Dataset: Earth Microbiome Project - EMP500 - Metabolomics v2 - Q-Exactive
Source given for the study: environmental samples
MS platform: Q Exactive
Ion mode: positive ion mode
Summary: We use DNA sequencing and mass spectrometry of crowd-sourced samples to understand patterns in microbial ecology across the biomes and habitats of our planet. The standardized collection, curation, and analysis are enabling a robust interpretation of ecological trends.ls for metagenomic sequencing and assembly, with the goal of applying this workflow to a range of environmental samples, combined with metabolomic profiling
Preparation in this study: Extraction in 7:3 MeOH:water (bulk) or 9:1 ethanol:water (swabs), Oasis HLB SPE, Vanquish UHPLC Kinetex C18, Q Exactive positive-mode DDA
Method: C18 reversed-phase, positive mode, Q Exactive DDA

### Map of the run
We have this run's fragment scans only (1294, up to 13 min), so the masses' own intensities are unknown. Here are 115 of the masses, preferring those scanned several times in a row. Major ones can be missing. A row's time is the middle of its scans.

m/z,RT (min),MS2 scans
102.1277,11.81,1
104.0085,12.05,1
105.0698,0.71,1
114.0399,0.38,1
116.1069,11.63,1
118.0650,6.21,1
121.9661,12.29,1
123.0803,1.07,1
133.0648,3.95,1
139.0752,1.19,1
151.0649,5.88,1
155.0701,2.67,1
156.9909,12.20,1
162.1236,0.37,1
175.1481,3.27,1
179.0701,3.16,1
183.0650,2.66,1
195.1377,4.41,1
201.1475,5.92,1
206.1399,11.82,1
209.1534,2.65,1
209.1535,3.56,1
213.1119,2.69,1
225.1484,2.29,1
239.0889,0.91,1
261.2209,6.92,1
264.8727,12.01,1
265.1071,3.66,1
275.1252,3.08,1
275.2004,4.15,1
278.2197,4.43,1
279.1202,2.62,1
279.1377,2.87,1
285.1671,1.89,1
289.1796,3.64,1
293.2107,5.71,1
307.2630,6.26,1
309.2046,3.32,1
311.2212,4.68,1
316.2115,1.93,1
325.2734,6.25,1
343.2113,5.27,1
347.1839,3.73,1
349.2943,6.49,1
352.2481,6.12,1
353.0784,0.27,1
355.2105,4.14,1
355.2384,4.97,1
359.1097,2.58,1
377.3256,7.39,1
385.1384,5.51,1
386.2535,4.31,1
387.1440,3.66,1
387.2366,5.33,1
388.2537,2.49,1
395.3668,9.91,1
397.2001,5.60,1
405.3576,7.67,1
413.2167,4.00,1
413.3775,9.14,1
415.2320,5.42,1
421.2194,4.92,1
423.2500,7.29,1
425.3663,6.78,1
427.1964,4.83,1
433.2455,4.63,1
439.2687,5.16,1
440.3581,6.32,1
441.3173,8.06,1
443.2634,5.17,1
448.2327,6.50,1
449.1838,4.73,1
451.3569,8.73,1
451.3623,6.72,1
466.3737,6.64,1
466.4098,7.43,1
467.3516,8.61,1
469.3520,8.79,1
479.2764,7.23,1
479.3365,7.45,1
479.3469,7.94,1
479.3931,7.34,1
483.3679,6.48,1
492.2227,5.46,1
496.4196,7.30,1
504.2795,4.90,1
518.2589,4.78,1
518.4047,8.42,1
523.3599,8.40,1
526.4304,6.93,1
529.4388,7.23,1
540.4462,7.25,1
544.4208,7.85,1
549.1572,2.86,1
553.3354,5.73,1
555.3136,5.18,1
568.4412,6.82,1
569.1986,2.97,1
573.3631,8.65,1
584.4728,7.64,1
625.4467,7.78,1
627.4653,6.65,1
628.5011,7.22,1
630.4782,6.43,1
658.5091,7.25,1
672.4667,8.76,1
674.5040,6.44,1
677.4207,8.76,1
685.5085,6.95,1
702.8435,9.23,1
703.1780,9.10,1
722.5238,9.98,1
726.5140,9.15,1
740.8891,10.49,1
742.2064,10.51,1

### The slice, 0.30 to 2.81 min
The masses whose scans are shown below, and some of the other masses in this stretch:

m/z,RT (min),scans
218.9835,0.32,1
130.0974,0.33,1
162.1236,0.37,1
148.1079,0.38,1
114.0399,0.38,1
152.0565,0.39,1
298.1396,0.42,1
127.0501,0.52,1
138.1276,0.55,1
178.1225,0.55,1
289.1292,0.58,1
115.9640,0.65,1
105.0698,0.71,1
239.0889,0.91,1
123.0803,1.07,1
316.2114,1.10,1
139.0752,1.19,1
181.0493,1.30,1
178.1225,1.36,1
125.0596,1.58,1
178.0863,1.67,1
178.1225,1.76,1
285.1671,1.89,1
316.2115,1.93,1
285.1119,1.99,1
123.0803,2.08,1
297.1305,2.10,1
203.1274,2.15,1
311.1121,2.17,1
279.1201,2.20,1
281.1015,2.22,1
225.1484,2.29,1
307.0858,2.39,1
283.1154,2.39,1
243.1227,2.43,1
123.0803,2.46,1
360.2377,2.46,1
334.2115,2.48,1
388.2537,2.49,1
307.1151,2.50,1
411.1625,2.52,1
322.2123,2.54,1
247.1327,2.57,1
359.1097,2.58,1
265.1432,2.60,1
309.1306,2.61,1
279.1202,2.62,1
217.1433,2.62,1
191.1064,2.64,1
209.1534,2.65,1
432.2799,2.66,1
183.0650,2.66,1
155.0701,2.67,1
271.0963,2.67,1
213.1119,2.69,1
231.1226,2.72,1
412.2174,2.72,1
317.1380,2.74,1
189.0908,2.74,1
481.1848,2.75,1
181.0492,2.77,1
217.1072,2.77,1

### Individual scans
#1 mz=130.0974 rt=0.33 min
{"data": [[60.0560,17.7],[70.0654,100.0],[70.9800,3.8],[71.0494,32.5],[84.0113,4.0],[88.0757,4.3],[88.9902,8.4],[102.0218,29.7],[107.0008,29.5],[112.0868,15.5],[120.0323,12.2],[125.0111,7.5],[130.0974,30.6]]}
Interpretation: Composition C5H12N3O+; not identified further. Confidence 0.99.
Peak formulas, by exact mass: 70.0654: C4H8N+ loss of CH4N2O | 71.0494: C4H7O+ loss of CH5N3 | 88.0757: C4H10NO+ loss of CH2N2 | 112.0868: C5H10N3+ loss of H2O | 130.0974: precursor
Possible structures (probability): 4-guanidinobutanal, N=C(N)NCCCC=O as [M+H]+, p=0.15 | 1-(diaminomethylidene)pyrrolidin-1-ium-2-ol, NC(N)=[N+]1CCCC1O as [M+H]+, p=0.04 | something else, p=0.81

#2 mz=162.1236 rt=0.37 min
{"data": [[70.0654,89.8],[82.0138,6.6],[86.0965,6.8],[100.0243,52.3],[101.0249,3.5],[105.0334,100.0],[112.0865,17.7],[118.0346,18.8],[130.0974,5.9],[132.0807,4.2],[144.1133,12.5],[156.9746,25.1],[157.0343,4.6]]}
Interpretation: Composition C6H16N3O2+; not identified further. This ion alone may not settle the call. Much of the strong signal is not assigned to this ion.

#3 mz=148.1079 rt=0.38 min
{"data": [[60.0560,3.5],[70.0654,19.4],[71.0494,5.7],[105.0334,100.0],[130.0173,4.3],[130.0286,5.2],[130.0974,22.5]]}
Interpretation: Ion C5H14N3O2+, likely [M+H]+ of C5H13N3O2; structure open. Much of the strong signal is not assigned to this ion.

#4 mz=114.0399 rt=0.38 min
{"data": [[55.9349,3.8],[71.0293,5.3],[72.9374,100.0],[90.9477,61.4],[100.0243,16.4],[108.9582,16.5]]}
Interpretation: Likely magnesium adduct ion: MgC3H8NO2+. Confidence 0.66.

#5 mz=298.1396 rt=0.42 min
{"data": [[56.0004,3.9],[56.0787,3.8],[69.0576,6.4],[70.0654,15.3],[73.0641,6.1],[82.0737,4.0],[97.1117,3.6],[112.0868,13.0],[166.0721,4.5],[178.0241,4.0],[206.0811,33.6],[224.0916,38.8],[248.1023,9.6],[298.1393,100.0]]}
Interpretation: Composition C13H20N3O5+; not identified further. Confidence 0.98.
Peak formulas, by exact mass: 70.0654: C4H8N+ | 73.0641: C4H9O+ | 112.0868: C5H10N3+ | 206.0811: C11H12NO3+ loss of C2H8N2O2 | 224.0916: C11H14NO4+ loss of C2H6N2O | 248.1023: C12H14N3O3+ | 298.1393: precursor

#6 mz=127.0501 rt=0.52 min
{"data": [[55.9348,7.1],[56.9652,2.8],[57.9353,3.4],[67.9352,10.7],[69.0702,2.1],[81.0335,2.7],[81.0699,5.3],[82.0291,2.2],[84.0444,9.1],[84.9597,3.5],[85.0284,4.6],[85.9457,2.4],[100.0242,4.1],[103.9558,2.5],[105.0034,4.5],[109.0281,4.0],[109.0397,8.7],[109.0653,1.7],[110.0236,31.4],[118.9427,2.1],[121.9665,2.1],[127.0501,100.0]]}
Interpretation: Ion C5H7N2O2+, likely [M+H]+ of C5H6N2O2; structure open. Confidence 0.97. Class: Diazines.
Peak formulas, by exact mass: 82.0291: C4H4NO+ loss of CH3NO | 84.0444: C4H6NO+ loss of HNCO | 85.0284: C4H5O2+ loss of CH2N2 | 109.0397: C5H5N2O+ loss of H2O | 110.0236: C5H4NO2+ loss of NH3 | 127.0501: precursor
Possible structures for C5H6N2O2 [M+H]+ (probability): Thymine, Cc1cnc(O)nc1O, p=0.37 | 6-methyl-1H-pyrimidine-2,4-dione, Cc1cc(=O)[nH]c(=O)[nH]1, p=0.04 | something else, p=0.59

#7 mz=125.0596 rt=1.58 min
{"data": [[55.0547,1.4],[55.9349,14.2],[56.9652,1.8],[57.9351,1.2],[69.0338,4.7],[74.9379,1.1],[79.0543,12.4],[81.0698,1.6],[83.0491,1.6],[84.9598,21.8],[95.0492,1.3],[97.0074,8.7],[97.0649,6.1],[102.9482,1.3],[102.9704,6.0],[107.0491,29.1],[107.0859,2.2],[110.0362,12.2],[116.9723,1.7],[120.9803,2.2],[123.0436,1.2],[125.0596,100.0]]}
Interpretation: Composition C7H9O2+; not identified further. Confidence 1.00. Class: Phenols.
Peak formulas, by exact mass: 55.0547: C4H7+ loss of C3H2O2 | 69.0338: C4H5O+ loss of C3H4O | 79.0543: C6H7+ loss of CH2O2 | 81.0698: C6H9+ loss of CO2 | 83.0491: C5H7O+ loss of C2H2O | 95.0492: C6H7O+ loss of CH2O | 97.0649: C6H9O+ loss of CO | 107.0491: C7H7O+ loss of H2O | 110.0362: C6H6O2+• | 125.0596: precursor
Possible structures for C7H8O2 [M+H]+ (probability): Guaiacol, COc1ccccc1O, p=0.34 | 4-Methylcatechol, Cc1ccc(O)c(O)c1, p=0.05 | Methylhydroquinone, Cc1cc(O)ccc1O, p=0.04 | 4-Methoxyphenol, COc1ccc(O)cc1, p=0.04 | 3-methylcatechol, Cc1cccc(O)c1O, p=0.03 | something else, p=0.50

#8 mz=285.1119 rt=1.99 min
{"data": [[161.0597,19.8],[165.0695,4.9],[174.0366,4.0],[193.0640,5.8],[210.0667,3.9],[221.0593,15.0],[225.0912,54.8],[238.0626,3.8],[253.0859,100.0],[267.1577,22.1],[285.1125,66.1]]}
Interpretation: Composition C17H17O4+; not identified further. Confidence 1.00.
Peak formulas, by exact mass: 161.0597: C10H9O2+ | 165.0695: C13H9+ | 193.0640: C14H9O+ loss of C3H8O3 | 221.0593: C15H9O2+ | 225.0912: C15H13O2+ loss of C2H4O2 | 253.0859: C16H13O3+ loss of CH4O | 285.1125: precursor

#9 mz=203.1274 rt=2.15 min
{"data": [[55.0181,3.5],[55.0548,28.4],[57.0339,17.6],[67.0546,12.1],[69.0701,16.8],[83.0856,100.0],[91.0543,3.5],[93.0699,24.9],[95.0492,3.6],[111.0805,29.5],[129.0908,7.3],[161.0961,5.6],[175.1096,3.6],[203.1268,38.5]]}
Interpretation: Composition C10H19O4+; not identified further. Confidence 1.00.
Peak formulas, by exact mass: 55.0548: C4H7+ | 57.0339: C3H5O+ | 67.0546: C5H7+ | 69.0701: C5H9+ | 83.0856: C6H11+ | 93.0699: C7H9+ | 111.0805: C7H11O+ loss of C3H8O3 | 129.0908: C7H13O2+ loss of C3H6O2 | 203.1268: precursor
Possible structures (probability): O=C(CCCCCCO)OCC(O)CO as [M+H-H2O]+ (in silico), p=0.11 | 2,3-dihydroxypropyl hept-4-enoate, CCC=CCCC(=O)OCC(O)CO as [M+H]+, p=0.04 | something else, p=0.85

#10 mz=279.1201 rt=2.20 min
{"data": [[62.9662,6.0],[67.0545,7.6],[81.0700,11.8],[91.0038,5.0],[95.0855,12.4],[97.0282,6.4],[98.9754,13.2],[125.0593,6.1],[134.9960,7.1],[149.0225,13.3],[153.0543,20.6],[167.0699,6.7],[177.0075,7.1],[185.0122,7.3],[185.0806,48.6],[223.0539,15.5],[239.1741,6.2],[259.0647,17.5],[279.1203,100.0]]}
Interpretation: Composition C13H20NaO5+; not identified further. This ion alone may not settle the call. Confidence 0.92.
Peak formulas, by exact mass: 67.0545: C5H7+ | 81.0700: C6H9+ | 95.0855: C7H11+ | 97.0282: C5H5O2+ | 125.0593: C7H9O2+ | 149.0225: C8H5O3+ | 153.0543: C8H9O3+ | 167.0699: C9H11O3+ | 185.0806: C9H13O4+ loss of C4H7NaO | 279.1203: precursor

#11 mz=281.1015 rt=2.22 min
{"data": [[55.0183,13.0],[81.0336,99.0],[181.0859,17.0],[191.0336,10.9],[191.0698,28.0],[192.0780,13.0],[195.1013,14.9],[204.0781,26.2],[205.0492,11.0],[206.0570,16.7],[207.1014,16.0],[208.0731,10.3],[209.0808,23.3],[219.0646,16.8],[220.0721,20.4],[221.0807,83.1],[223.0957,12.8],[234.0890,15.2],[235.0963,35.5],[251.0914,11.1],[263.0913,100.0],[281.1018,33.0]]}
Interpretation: Composition C14H17O6+; not identified further. Confidence 0.99.
Peak formulas, by exact mass: 55.0183: C3H3O+ | 81.0336: C5H5O+ | 181.0859: C10H13O3+ | 191.0336: C10H7O4+ loss of C4H10O2 | 191.0698: C11H11O3+ loss of C3H6O3 | 192.0780: C11H12O3+• | 195.1013: C11H15O3+ loss of C3H2O3 | 204.0781: C12H12O3+• | 205.0492: C11H9O4+ loss of C3H8O2 | 206.0570: C11H10O4+• | 207.1014: C12H15O3+ loss of C2H2O3 | 208.0731: C11H12O4+• | 209.0808: C11H13O4+ loss of C3H4O2 | 219.0646: C12H11O4+ loss of C2H6O2 | 220.0721: C12H12O4+• | 221.0807: C12H13O4+ loss of C2H4O2 | 223.0957: C12H15O4+ loss of C2H2O2 | 234.0890: C13H14O4+• | 235.0963: C13H15O4+ loss of CH2O2 | 251.0914: C13H15O5+ loss of CH2O | 263.0913: C14H15O5+ loss of H2O | 281.1018: precursor

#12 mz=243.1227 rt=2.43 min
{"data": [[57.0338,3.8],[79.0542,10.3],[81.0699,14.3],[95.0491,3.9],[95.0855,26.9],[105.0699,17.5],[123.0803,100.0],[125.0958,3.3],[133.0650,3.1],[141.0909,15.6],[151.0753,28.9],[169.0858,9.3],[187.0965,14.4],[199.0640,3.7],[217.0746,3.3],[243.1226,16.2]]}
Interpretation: Composition C12H19O5+; not identified further. Confidence 0.99.
Peak formulas, by exact mass: 79.0542: C6H7+ | 81.0699: C6H9+ | 95.0855: C7H11+ | 105.0699: C8H9+ | 123.0803: C8H11O+ | 141.0909: C8H13O2+ | 151.0753: C9H11O2+ loss of C3H8O3 | 169.0858: C9H13O3+ loss of C3H6O2 | 187.0965: C9H15O4+ loss of C3H4O | 243.1226: precursor

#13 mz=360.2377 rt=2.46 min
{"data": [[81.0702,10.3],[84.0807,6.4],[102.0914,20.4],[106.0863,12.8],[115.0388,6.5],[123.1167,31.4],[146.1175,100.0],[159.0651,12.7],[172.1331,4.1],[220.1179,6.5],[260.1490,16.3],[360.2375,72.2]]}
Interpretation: Composition C18H34NO6+; not identified further. Confidence 0.99.
Peak formulas, by exact mass: 81.0702: C6H9+ | 84.0807: C5H10N+ | 102.0914: C5H12NO+ | 106.0863: C4H12NO2+ | 115.0388: C5H7O3+ | 123.1167: C9H15+ | 146.1175: C7H16NO2+ | 159.0651: C7H11O4+ | 172.1331: C9H18NO2+ | 220.1179: C9H18NO5+ | 260.1490: C12H22NO5+ | 360.2375: precursor

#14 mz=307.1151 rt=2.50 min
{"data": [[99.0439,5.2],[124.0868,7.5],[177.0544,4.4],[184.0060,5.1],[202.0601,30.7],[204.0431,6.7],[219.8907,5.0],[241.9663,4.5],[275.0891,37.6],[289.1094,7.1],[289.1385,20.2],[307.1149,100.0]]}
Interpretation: Composition C14H20NaO6+; not identified further. This ion alone may not settle the call. Confidence 0.94.
Peak formulas, by exact mass: 99.0439: C5H7O2+ | 177.0544: C10H9O3+ | 202.0601: C10H11NaO3+• | 275.0891: C13H16NaO5+ loss of CH4O | 307.1149: precursor

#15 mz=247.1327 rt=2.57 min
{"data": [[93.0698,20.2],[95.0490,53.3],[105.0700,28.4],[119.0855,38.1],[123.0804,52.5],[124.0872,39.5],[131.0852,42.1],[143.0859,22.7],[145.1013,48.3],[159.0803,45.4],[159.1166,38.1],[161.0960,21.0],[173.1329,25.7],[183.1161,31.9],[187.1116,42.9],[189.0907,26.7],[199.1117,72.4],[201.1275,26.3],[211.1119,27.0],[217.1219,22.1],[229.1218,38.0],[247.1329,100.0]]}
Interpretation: Composition C15H19O3+; not identified further. Confidence 1.00.
Peak formulas, by exact mass: 93.0698: C7H9+ | 95.0490: C6H7O+ | 105.0700: C8H9+ | 119.0855: C9H11+ | 123.0804: C8H11O+ | 131.0852: C10H11+ | 143.0859: C11H11+ | 145.1013: C11H13+ | 159.0803: C11H11O+ loss of C4H8O2 | 159.1166: C12H15+ loss of C3H4O3 | 161.0960: C11H13O+ loss of C4H6O2 | 173.1329: C13H17+ loss of C2H2O3 | 183.1161: C14H15+ loss of CH2O2 + H2O | 187.1116: C13H15O+ loss of C2H4O2 | 189.0907: C12H13O2+ loss of C3H6O | 199.1117: C14H15O+ loss of CH4O2 | 201.1275: C14H17O+ loss of CH2O2 | 211.1119: C15H15O+ loss of 2 H2O | 217.1219: C14H17O2+ loss of CH2O | 229.1218: C15H17O2+ loss of H2O | 247.1329: precursor

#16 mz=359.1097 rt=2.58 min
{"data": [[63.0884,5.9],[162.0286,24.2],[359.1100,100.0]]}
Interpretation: Composition C17H20NaO7+; not identified further. This ion alone may not settle the call. Confidence 0.93.
Peak formulas, by exact mass: 162.0286: C7H7NaO3+• | 359.1100: precursor

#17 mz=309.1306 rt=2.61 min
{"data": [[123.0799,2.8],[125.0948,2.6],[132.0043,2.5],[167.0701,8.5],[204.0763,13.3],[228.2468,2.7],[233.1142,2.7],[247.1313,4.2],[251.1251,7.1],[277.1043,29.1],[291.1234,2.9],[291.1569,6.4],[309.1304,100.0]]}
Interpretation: Ion C14H22NaO6+, likely [M+Na]+ of C14H22O6; structure open. Confidence 0.91.
Peak formulas, by exact mass: 123.0799: C8H11O+ | 167.0701: C9H11O3+ | 204.0763: C10H13NaO3+• | 233.1142: C12H18NaO3+ loss of C2H4O3 | 251.1251: C12H20NaO4+ loss of C2H2O2 | 277.1043: C13H18NaO5+ loss of CH4O | 309.1304: precursor

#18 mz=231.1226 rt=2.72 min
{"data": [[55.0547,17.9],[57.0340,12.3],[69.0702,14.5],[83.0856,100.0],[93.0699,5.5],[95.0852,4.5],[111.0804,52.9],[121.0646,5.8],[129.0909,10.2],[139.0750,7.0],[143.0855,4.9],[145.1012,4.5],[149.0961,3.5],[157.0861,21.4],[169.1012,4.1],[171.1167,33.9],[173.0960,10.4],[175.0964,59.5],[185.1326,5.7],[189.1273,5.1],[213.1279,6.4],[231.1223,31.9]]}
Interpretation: Composition C11H19O5+; not identified further. Confidence 0.99.
Peak formulas, by exact mass: 55.0547: C4H7+ | 57.0340: C3H5O+ | 69.0702: C5H9+ | 83.0856: C6H11+ | 93.0699: C7H9+ | 95.0852: C7H11+ | 111.0804: C7H11O+ | 121.0646: C8H9O+ | 129.0909: C7H13O2+ | 139.0750: C8H11O2+ loss of C3H8O3 | 157.0861: C8H13O3+ loss of C3H6O2 | 175.0964: C8H15O4+ loss of C3H4O | 231.1223: precursor
Possible structures for C11H18O5 [M+H]+ (probability): 8-(oxiran-2-ylmethoxy)-8-oxooctanoic acid, O=C(O)CCCCCCC(=O)OCC1CO1, p=0.20 | something else, p=0.80

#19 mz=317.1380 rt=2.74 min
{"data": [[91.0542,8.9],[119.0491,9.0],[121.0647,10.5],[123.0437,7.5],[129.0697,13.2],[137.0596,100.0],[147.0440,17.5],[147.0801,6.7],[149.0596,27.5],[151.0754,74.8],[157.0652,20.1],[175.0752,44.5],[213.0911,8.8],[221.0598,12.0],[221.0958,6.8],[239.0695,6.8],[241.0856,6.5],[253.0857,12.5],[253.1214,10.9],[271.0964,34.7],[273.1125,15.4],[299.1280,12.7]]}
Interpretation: Composition C18H21O5+; not identified further. Confidence 1.00.
Peak formulas, by exact mass: 91.0542: C7H7+ | 119.0491: C8H7O+ | 121.0647: C8H9O+ | 123.0437: C7H7O2+ | 129.0697: C10H9+ | 137.0596: C8H9O2+ | 147.0440: C9H7O2+ | 147.0801: C10H11O+ | 149.0596: C9H9O2+ | 151.0754: C9H11O2+ | 157.0652: C11H9O+ | 175.0752: C11H11O2+ | 213.0911: C14H13O2+ | 221.0598: C15H9O2+ | 221.0958: C16H13O+ | 239.0695: C15H11O3+ | 241.0856: C15H13O3+ loss of C3H8O2 | 253.0857: C16H13O3+ | 253.1214: C17H17O2+ loss of CH2O2 + H2O | 271.0964: C16H15O4+ loss of C2H6O | 273.1125: C16H17O4+ loss of C2H4O | 299.1280: C18H19O4+ loss of H2O

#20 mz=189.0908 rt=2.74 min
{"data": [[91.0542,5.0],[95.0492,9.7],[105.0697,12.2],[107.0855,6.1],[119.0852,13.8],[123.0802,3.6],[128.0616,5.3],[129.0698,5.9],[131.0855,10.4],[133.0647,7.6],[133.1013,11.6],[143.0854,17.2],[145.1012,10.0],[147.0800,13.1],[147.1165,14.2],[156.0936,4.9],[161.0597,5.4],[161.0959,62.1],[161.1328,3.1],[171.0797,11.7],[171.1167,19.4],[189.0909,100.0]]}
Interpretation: Composition C12H13O2+; not identified further. Confidence 0.99.
Peak formulas, by exact mass: 91.0542: C7H7+ loss of C5H6O2 | 95.0492: C6H7O+ loss of C6H6O | 105.0697: C8H9+ loss of C4H4O2 | 107.0855: C8H11+ loss of C4H2O2 | 119.0852: C9H11+ loss of C3H2O2 | 123.0802: C8H11O+ loss of C4H2O | 129.0698: C10H9+ loss of C2H4O2 | 131.0855: C10H11+ loss of C2H2O2 | 133.0647: C9H9O+ loss of C3H4O | 133.1013: C10H13+ loss of C2O2 | 143.0854: C11H11+ loss of CH2O2 | 145.1012: C11H13+ loss of CO2 | 147.0800: C10H11O+ loss of C2H2O | 161.0597: C10H9O2+ loss of C2H4 | 161.0959: C11H13O+ loss of CO | 171.0797: C12H11O+ loss of H2O | 189.0909: precursor

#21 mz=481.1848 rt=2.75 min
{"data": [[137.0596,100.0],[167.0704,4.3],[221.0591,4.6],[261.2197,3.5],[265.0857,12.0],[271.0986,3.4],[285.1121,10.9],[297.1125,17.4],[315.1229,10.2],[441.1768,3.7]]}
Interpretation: Tentative composition C27H29O8+. Confidence 0.86.
Peak formulas, by exact mass: 137.0596: C8H9O2+ | 167.0704: C9H11O3+ | 221.0591: C15H9O2+ | 265.0857: C17H13O3+ | 285.1121: C17H17O4+ | 297.1125: C18H17O4+ | 315.1229: C18H19O5+

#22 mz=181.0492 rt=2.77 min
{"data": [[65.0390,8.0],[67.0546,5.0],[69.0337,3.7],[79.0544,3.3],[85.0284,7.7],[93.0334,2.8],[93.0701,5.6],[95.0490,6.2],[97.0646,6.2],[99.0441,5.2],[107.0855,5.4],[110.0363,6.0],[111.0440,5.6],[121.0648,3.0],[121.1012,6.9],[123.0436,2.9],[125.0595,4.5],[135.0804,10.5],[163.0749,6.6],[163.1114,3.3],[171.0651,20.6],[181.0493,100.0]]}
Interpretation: Composition C9H9O4+; not identified further. May be an in-source fragment. Confidence 1.00.
Peak formulas, by exact mass: 65.0390: C5H5+ | 67.0546: C5H7+ | 69.0337: C4H5O+ | 79.0544: C6H7+ | 85.0284: C4H5O2+ loss of C5H4O2 | 93.0334: C6H5O+ loss of C3H4O3 | 93.0701: C7H9+ loss of C2O4 | 95.0490: C6H7O+ loss of C3H2O3 | 97.0646: C6H9O+ loss of C3O3 | 99.0441: C5H7O2+ loss of C4H2O2 | 110.0363: C6H6O2+• | 111.0440: C6H7O2+ loss of C3H2O2 | 123.0436: C7H7O2+ loss of C2H2O2 | 125.0595: C7H9O2+ loss of C2O2 | 181.0493: precursor

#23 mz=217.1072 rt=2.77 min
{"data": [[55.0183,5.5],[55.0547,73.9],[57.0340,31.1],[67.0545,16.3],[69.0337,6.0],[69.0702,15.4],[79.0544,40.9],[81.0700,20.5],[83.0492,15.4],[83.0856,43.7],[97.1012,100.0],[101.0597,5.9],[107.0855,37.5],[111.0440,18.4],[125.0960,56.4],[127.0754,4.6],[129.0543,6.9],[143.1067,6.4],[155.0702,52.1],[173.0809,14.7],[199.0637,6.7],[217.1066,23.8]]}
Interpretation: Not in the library, but it fragments like Azelaic acid (O=C(O)CCCCCCCC(=O)O) offset by +27.9949 = +CO. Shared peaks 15, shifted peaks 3. Likely C10H16O5, observed as [M+H]+. Treat the relationship as a lead only.
Peak formulas, by exact mass: 55.0183: C3H3O+ | 55.0547: C4H7+ | 57.0340: C3H5O+ | 67.0545: C5H7+ | 69.0337: C4H5O+ | 69.0702: C5H9+ | 79.0544: C6H7+ | 81.0700: C6H9+ | 83.0492: C5H7O+ | 83.0856: C6H11+ | 97.1012: C7H13+ | 101.0597: C5H9O2+ | 107.0855: C8H11+ | 111.0440: C6H7O2+ | 125.0960: C8H13O+ loss of C2H4O4 | 129.0543: C6H9O3+ loss of C4H8O2 | 143.1067: C8H15O2+ loss of C2H2O3 | 217.1066: precursor

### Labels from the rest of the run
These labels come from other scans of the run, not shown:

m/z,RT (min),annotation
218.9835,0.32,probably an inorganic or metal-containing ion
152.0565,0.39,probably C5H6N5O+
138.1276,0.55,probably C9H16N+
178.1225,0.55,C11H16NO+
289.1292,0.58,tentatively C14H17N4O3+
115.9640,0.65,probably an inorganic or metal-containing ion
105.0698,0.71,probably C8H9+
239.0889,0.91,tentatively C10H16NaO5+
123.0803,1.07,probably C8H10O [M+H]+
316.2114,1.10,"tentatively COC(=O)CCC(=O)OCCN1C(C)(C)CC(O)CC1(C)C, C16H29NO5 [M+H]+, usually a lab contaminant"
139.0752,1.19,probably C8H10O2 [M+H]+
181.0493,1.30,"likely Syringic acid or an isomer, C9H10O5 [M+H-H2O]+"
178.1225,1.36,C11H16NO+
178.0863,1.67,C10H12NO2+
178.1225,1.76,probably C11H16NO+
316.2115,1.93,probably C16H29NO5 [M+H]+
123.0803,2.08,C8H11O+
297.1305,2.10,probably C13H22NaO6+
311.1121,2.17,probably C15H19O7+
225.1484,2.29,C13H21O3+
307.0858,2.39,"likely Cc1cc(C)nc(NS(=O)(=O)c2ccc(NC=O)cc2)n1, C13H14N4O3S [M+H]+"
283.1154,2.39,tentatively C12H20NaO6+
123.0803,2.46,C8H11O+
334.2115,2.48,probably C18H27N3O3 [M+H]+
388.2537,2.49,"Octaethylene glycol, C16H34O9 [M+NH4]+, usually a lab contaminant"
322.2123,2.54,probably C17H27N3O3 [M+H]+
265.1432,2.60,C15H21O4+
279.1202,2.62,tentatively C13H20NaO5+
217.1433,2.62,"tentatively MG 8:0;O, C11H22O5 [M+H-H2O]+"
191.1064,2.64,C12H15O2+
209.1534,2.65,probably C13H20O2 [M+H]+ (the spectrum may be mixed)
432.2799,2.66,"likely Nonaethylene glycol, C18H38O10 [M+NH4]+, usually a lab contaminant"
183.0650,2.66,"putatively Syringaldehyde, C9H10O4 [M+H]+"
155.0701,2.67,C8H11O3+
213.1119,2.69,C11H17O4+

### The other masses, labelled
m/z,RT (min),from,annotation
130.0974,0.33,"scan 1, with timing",probably [M+H-H2O]+ of the molecule that gives 148.1079 (C5H13N3O2)
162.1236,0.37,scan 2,probably C6H16N3O2+ (the spectrum may be mixed)
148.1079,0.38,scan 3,probably C5H13N3O2 [M+H]+ (the spectrum may be mixed)
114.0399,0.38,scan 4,probably a magnesium adduct ion
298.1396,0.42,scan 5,C13H20N3O5+
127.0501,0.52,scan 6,probably C5H6N2O2 [M+H]+
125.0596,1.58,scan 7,C7H9O2+
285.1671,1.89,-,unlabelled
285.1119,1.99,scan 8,C17H17O4+
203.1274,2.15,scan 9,C10H19O4+
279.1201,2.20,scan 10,probably C13H20NaO5+
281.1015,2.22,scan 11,C14H17O6+
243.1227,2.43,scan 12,C12H19O5+
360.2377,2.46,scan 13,C18H34NO6+
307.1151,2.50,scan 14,probably C14H20NaO6+
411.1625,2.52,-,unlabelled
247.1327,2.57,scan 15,C15H19O3+
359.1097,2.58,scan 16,probably C17H20NaO7+
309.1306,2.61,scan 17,probably C14H22O6 [M+Na]+
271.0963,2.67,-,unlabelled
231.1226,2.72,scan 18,C11H19O5+
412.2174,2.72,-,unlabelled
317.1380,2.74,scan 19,C18H21O5+
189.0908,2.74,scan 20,C12H13O2+
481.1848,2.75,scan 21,tentatively C27H29O8+
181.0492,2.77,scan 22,C9H9O4+
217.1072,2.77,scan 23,probably C10H16O5 [M+H]+

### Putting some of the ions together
- At 0.38 min, 2 masses probably come from one molecule, C5H13N3O2: 148.1079 [M+H]+ and 130.0974 [M+H-H2O]+.